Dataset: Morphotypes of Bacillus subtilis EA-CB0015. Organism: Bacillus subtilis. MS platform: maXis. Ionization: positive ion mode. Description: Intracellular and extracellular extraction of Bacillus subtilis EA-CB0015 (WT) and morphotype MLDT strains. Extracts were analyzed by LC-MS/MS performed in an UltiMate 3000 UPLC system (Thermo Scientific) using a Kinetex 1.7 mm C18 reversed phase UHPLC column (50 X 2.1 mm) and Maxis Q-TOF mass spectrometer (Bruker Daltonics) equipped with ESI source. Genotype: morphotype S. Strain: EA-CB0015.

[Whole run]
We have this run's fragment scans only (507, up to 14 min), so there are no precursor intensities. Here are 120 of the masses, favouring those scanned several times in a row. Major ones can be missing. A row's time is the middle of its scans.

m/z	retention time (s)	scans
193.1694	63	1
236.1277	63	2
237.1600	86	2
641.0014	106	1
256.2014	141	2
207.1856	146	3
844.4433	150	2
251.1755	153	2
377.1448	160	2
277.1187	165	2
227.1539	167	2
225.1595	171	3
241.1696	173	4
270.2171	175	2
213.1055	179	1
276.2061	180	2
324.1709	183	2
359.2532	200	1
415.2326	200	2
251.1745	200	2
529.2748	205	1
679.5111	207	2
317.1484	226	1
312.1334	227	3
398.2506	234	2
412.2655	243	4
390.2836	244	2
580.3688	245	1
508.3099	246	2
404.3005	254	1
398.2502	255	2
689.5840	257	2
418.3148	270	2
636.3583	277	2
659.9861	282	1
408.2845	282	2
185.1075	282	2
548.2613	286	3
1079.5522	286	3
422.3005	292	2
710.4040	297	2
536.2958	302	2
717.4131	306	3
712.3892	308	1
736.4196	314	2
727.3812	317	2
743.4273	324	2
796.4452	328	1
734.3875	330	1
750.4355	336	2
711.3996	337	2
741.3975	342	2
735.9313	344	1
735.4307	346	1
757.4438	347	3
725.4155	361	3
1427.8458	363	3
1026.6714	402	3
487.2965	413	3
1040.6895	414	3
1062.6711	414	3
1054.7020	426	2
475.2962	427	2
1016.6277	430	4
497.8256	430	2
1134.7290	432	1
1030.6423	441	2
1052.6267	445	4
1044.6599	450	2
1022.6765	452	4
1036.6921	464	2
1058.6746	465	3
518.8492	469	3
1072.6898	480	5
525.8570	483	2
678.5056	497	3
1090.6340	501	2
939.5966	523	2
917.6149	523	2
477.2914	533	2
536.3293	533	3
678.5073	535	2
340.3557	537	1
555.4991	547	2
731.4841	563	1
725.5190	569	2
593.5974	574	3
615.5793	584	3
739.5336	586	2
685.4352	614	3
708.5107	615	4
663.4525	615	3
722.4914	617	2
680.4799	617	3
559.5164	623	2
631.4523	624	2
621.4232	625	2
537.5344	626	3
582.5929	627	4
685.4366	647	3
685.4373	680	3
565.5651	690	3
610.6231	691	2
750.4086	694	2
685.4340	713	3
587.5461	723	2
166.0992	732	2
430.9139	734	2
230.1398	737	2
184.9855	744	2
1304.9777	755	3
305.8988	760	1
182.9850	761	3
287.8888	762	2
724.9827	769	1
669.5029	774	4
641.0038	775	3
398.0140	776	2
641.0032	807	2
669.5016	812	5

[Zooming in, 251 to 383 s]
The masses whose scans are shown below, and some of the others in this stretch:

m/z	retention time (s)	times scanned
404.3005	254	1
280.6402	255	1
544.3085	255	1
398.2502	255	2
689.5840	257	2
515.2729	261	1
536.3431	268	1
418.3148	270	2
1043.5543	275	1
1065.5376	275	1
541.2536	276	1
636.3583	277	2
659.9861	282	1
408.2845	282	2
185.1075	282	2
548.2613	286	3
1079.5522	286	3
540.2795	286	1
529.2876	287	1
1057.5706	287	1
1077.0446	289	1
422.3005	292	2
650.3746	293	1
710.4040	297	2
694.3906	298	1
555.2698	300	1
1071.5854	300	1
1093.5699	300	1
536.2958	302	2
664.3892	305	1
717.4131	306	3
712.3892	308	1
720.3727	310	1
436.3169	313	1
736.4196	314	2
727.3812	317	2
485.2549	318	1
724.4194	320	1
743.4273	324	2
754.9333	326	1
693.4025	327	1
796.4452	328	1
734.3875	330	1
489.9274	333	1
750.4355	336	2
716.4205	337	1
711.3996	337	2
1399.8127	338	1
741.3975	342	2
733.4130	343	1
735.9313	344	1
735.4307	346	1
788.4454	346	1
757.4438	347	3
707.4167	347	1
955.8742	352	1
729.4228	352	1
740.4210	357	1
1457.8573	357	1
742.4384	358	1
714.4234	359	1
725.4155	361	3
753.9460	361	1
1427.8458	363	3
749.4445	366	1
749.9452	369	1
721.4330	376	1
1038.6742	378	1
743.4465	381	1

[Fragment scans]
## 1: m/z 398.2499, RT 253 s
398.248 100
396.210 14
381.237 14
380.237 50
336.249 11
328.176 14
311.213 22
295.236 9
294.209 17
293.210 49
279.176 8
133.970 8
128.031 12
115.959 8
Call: Ion formula C19H37NNaO6+; adduct and structure open. Another ion of the same compound would help confirm this.

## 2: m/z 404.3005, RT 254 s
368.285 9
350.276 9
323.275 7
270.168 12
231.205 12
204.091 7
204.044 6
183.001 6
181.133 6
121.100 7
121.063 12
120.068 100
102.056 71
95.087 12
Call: By mass alone: 102.056 C4H8NO2+, 95.087 C7H11+. Formula: undetermined. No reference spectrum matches.

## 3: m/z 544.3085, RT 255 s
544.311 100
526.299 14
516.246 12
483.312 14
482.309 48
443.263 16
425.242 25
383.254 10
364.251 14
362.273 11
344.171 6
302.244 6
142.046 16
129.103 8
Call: Precursor loses H2O to 526.299. By mass alone: 129.103 C6H13N2O+. Formula: undetermined. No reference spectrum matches.

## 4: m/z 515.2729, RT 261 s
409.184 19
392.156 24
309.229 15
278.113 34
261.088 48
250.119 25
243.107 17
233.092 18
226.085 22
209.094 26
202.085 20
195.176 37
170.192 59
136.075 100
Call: By mass alone: 170.192 C11H24N+. Formula: undetermined. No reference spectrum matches.

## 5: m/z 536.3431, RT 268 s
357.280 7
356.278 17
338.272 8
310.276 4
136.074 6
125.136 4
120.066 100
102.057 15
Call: Likely formula C26H49NO10 ([M+H]+, ion C26H50NO10+).
Peak formulas, by exact mass: 120.066: C4H10NO3+ | 310.276: C19H36NO2+ | 338.272: C20H36NO3+ (C6H14O7 lost) | 356.278: C20H38NO4+ (C6H12O6 lost)

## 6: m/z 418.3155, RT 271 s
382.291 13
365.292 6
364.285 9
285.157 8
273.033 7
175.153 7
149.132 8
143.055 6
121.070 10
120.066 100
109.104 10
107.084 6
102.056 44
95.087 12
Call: [M+H]+ of C22H43NO6; a weak lead is 2-(9,10-dihydroxyoctadecanoylamino)-3-hydroxybutanoic acid, CCCCCCCCC(O)C(O)CCCCCCCC(=O)NC(C(=O)O)C(C)O or something close to it. Likely class: Carboxylic acids and derivatives.
Peak formulas, by exact mass: 102.056: C4H8NO2+ | 120.066: C4H10NO3+ | 149.132: C11H17+ | 364.285: C22H38NO3+ (3 H2O lost) | 365.292: C19H41O6+ (C3H3N lost)

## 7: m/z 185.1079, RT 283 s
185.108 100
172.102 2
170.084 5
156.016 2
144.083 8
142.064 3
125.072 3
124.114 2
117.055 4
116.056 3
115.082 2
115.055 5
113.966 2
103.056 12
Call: Ion formula probably C12H13N2+.

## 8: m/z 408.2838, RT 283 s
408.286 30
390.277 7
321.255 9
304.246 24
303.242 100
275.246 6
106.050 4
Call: Candidate ion formulas, none certain: C22H38N3O4+ 0.63. The first would be C22H37N3O4 as [M+H]+. Assuming C22H38N3O4+: assigned ions: 390.277 C22H36N3O3+, 321.255 C19H33N2O2+, 303.242 C19H31N2O+, 106.050 C3H8NO3+. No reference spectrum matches.

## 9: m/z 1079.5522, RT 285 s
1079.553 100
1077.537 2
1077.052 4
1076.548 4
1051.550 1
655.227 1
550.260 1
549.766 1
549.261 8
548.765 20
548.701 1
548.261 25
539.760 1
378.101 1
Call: Ion formula probably C49H76N12NaO14+. Another ion of the same compound would help confirm this.

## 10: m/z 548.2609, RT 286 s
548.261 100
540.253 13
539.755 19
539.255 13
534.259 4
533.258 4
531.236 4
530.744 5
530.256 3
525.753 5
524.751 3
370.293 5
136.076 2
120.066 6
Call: Precursor loses NH3 to 531.236, H2O to 530.256. By mass alone: 120.066 C4H10NO3+. Formula: undetermined. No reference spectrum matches.

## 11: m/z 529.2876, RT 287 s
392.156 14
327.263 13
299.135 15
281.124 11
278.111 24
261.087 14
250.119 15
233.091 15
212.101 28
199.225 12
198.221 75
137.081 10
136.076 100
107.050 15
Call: By mass alone: 107.050 C7H7O+. Formula: undetermined. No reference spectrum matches.

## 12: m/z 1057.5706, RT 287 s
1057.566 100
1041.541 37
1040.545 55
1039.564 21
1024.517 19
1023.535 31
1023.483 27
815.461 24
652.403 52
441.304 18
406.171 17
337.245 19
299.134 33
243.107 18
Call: Ion formula probably C49H77N12O14+.
Chance of each structure for C49H76N12O14 [M+H]+: C-15 iturin A, CCC(C)CCCCCCCCC1CC(=O)NC(CC(N)=O)C(=O)NC(Cc2ccc(O)cc2)C(=O)NC(CC(N)=O)C(=O)NC(CCC(N)=O)C(=O)N2CCCC2C(=O)NC(CC(N)=O)C(=O)NC(CO)C(=O)N1 (18%) | Iturin A-4, CC(C)CCCCCCCCCC1CC(O)=NC(CC(N)=O)C(O)=NC(Cc2ccc(O)cc2)C(O)=NC(CC(N)=O)C(O)=NC(CCC(N)=O)C(=O)N2CCCC2C(O)=NC(CC(N)=O)C(O)=NC(CO)C(O)=N1 (12%) | CCCCCCCCCCCCC1CC(=O)NC(CC(N)=O)C(=O)NC(Cc2ccc(O)cc2)C(=O)NC(CC(N)=O)C(=O)NC(CCC(N)=O)C(=O)N2CCCC2C(=O)NC(CC(N)=O)C(=O)NC(CO)C(=O)N1 (11%) | not listed (59%)
Peak formulas, by exact mass: 1023.535: C48H71N12O13+ | 1039.564: C49H75N12O13+ (H2O lost) | 1040.545: C49H74N11O14+ (NH3 lost) | 1041.541: C48H73N12O14+ (CH4 lost) | 1057.566: precursor

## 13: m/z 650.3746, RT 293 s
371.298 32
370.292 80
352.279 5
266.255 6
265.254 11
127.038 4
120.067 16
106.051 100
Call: Ion formula probably C31H56NO13+.
Peak formulas, by exact mass: 106.051: C3H8NO3+ | 120.067: C4H10NO3+ | 127.038: C6H7O3+ | 265.254: C18H33O+

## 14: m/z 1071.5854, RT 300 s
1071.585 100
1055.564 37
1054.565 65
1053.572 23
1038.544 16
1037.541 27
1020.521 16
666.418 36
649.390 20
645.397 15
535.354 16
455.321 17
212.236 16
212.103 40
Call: Precursor loses NH3 to 1054.565. Formula: undetermined. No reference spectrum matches. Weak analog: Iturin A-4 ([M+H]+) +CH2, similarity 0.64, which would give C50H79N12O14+.

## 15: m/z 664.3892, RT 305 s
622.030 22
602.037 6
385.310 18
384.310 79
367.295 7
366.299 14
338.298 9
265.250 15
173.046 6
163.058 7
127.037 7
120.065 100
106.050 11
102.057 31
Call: By mass alone: 120.065 C4H10NO3+, 106.050 C3H8NO3+. Formula: undetermined. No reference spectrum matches.

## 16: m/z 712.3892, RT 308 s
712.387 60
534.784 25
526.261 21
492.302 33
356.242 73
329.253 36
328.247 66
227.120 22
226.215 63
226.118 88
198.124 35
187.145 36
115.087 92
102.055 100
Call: By mass alone: 115.087 C5H11N2O+, 102.055 C4H8NO2+. Formula: undetermined. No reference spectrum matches.

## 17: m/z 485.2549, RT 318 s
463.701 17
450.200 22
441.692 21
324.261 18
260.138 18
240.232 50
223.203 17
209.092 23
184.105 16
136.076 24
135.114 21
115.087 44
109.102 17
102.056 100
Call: By mass alone: 115.087 C5H11N2O+, 109.102 C8H13+, 102.056 C4H8NO2+. Formula: undetermined. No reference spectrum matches.

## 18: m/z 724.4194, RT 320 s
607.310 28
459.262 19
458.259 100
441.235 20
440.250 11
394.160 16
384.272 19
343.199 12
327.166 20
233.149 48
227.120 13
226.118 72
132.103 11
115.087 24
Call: By mass alone: 115.087 C5H11N2O+. Formula: undetermined. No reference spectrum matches.

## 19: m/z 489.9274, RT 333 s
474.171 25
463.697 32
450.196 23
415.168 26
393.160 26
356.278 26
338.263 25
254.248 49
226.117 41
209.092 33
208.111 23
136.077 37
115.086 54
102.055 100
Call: By mass alone: 115.086 C5H11N2O+, 102.055 C4H8NO2+. Formula: undetermined. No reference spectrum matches.

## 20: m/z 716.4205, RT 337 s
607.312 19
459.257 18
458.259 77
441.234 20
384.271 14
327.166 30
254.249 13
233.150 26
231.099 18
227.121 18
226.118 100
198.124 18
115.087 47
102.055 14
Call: By mass alone: 115.087 C5H11N2O+, 102.055 C4H8NO2+. Formula: undetermined. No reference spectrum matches.

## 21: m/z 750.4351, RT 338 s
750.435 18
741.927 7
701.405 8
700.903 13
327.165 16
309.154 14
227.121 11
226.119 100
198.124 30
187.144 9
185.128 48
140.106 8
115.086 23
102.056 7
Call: By mass alone: 115.086 C5H11N2O+, 102.056 C4H8NO2+. Formula: undetermined. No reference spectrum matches.

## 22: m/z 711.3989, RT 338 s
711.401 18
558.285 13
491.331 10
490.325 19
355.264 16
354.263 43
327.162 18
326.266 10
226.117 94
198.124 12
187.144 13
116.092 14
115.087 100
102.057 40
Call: By mass alone: 115.087 C5H11N2O+, 102.057 C4H8NO2+. Formula: undetermined. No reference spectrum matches.

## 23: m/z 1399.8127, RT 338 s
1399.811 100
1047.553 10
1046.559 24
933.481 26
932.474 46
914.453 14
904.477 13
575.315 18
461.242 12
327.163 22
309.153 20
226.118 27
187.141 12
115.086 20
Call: By mass alone: 115.086 C5H11N2O+. Formula: undetermined. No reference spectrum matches.

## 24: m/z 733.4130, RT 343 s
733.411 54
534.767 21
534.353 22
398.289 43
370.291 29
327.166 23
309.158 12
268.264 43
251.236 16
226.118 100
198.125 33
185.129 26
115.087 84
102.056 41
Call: By mass alone: 115.087 C5H11N2O+, 102.056 C4H8NO2+. Formula: undetermined. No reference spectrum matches.

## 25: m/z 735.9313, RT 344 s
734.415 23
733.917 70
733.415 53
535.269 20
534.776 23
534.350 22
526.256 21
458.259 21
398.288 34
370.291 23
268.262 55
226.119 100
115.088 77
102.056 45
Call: By mass alone: 115.088 C5H11N2O+, 102.056 C4H8NO2+. Formula: undetermined. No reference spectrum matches.

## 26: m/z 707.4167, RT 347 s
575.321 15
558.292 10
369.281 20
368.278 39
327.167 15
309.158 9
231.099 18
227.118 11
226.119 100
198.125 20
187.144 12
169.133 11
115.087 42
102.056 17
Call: By mass alone: 115.087 C5H11N2O+, 102.056 C4H8NO2+. Formula: undetermined. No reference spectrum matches.

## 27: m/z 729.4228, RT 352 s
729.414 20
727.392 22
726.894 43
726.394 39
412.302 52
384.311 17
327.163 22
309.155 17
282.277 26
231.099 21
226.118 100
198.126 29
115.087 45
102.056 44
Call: By mass alone: 115.087 C5H11N2O+, 102.056 C4H8NO2+. Formula: undetermined. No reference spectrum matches.

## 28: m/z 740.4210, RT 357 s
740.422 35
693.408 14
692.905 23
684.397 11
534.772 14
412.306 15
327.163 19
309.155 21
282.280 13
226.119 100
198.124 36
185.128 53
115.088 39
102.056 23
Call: By mass alone: 115.088 C5H11N2O+, 102.056 C4H8NO2+. Formula: undetermined. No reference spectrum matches.

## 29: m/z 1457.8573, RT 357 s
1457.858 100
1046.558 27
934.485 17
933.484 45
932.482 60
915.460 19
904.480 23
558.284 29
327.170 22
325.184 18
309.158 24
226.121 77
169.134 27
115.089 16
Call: Formula: undetermined. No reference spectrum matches.

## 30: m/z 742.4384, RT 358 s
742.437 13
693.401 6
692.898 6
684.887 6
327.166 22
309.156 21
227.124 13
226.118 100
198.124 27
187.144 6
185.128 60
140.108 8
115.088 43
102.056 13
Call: By mass alone: 115.088 C5H11N2O+, 102.056 C4H8NO2+. Formula: undetermined. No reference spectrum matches.

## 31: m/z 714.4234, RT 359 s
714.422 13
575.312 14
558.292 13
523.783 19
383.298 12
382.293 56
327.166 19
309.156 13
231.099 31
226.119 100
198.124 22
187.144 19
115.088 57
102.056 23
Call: By mass alone: 115.088 C5H11N2O+, 102.056 C4H8NO2+. Formula: undetermined. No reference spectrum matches.

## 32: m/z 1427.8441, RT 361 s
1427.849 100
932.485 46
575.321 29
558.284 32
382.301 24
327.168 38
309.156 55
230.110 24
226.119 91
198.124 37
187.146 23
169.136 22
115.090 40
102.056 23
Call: By mass alone: 102.056 C4H8NO2+. Formula: undetermined. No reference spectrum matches.

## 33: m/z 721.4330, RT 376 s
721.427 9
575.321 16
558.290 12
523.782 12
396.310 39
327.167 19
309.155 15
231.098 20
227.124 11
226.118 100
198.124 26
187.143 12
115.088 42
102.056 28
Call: By mass alone: 115.088 C5H11N2O+, 102.056 C4H8NO2+. Formula: undetermined. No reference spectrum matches.

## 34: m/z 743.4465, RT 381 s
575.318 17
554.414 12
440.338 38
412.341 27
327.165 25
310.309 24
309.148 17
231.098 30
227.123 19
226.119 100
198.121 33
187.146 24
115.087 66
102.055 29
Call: By mass alone: 115.087 C5H11N2O+, 102.055 C4H8NO2+. Formula: undetermined. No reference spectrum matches.

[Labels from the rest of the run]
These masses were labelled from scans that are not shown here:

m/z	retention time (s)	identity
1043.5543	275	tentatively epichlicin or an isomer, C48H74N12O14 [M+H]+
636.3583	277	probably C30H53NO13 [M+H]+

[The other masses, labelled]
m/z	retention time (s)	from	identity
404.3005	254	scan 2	not assigned
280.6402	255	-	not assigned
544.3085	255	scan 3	not assigned
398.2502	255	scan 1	probably C19H37NNaO6+
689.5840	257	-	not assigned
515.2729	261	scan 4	not assigned
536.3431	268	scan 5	probably C26H49NO10 [M+H]+
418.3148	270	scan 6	tentatively 2-(9,10-dihydroxyoctadecanoylamino)-3-hydroxybutanoic acid or an isomer, C22H43NO6 [M+H]+
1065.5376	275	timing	probably [M+Na]+ of the molecule that gives 1043.5543 (tentatively epichlicin or an isomer)
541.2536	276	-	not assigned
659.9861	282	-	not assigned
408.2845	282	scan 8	not assigned
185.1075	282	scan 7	tentatively C12H13N2+
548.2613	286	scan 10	not assigned
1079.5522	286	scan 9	tentatively C49H76N12NaO14+
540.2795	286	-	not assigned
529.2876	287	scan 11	not assigned
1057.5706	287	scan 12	tentatively C49H77N12O14+
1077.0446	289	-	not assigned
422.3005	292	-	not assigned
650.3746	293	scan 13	tentatively C31H56NO13+
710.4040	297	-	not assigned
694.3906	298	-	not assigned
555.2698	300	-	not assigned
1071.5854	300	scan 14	not assigned
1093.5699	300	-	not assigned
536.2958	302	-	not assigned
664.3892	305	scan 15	not assigned
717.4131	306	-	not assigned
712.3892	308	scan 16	not assigned
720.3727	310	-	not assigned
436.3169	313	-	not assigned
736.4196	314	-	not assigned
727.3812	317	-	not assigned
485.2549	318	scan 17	not assigned
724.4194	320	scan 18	not assigned
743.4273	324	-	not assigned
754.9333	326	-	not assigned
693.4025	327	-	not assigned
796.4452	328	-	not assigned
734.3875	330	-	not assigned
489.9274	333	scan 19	not assigned
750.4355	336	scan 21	not assigned
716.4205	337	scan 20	not assigned
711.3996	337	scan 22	not assigned
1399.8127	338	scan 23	not assigned
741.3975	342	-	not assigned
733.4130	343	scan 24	not assigned
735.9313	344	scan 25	not assigned
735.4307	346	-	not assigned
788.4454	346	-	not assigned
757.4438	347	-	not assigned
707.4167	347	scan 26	not assigned
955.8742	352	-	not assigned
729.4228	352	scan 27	not assigned
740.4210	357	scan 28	not assigned
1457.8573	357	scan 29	not assigned
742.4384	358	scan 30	not assigned
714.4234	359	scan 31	not assigned
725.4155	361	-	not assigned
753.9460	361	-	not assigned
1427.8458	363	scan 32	not assigned
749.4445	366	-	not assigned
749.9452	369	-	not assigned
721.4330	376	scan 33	not assigned
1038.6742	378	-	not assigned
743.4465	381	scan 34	not assigned

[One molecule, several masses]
- At 275 s, 2 masses probably come from one molecule, tentatively epichlicin or an isomer (C48H74N12O14): 1043.5543 [M+H]+ and 1065.5376 [M+Na]+.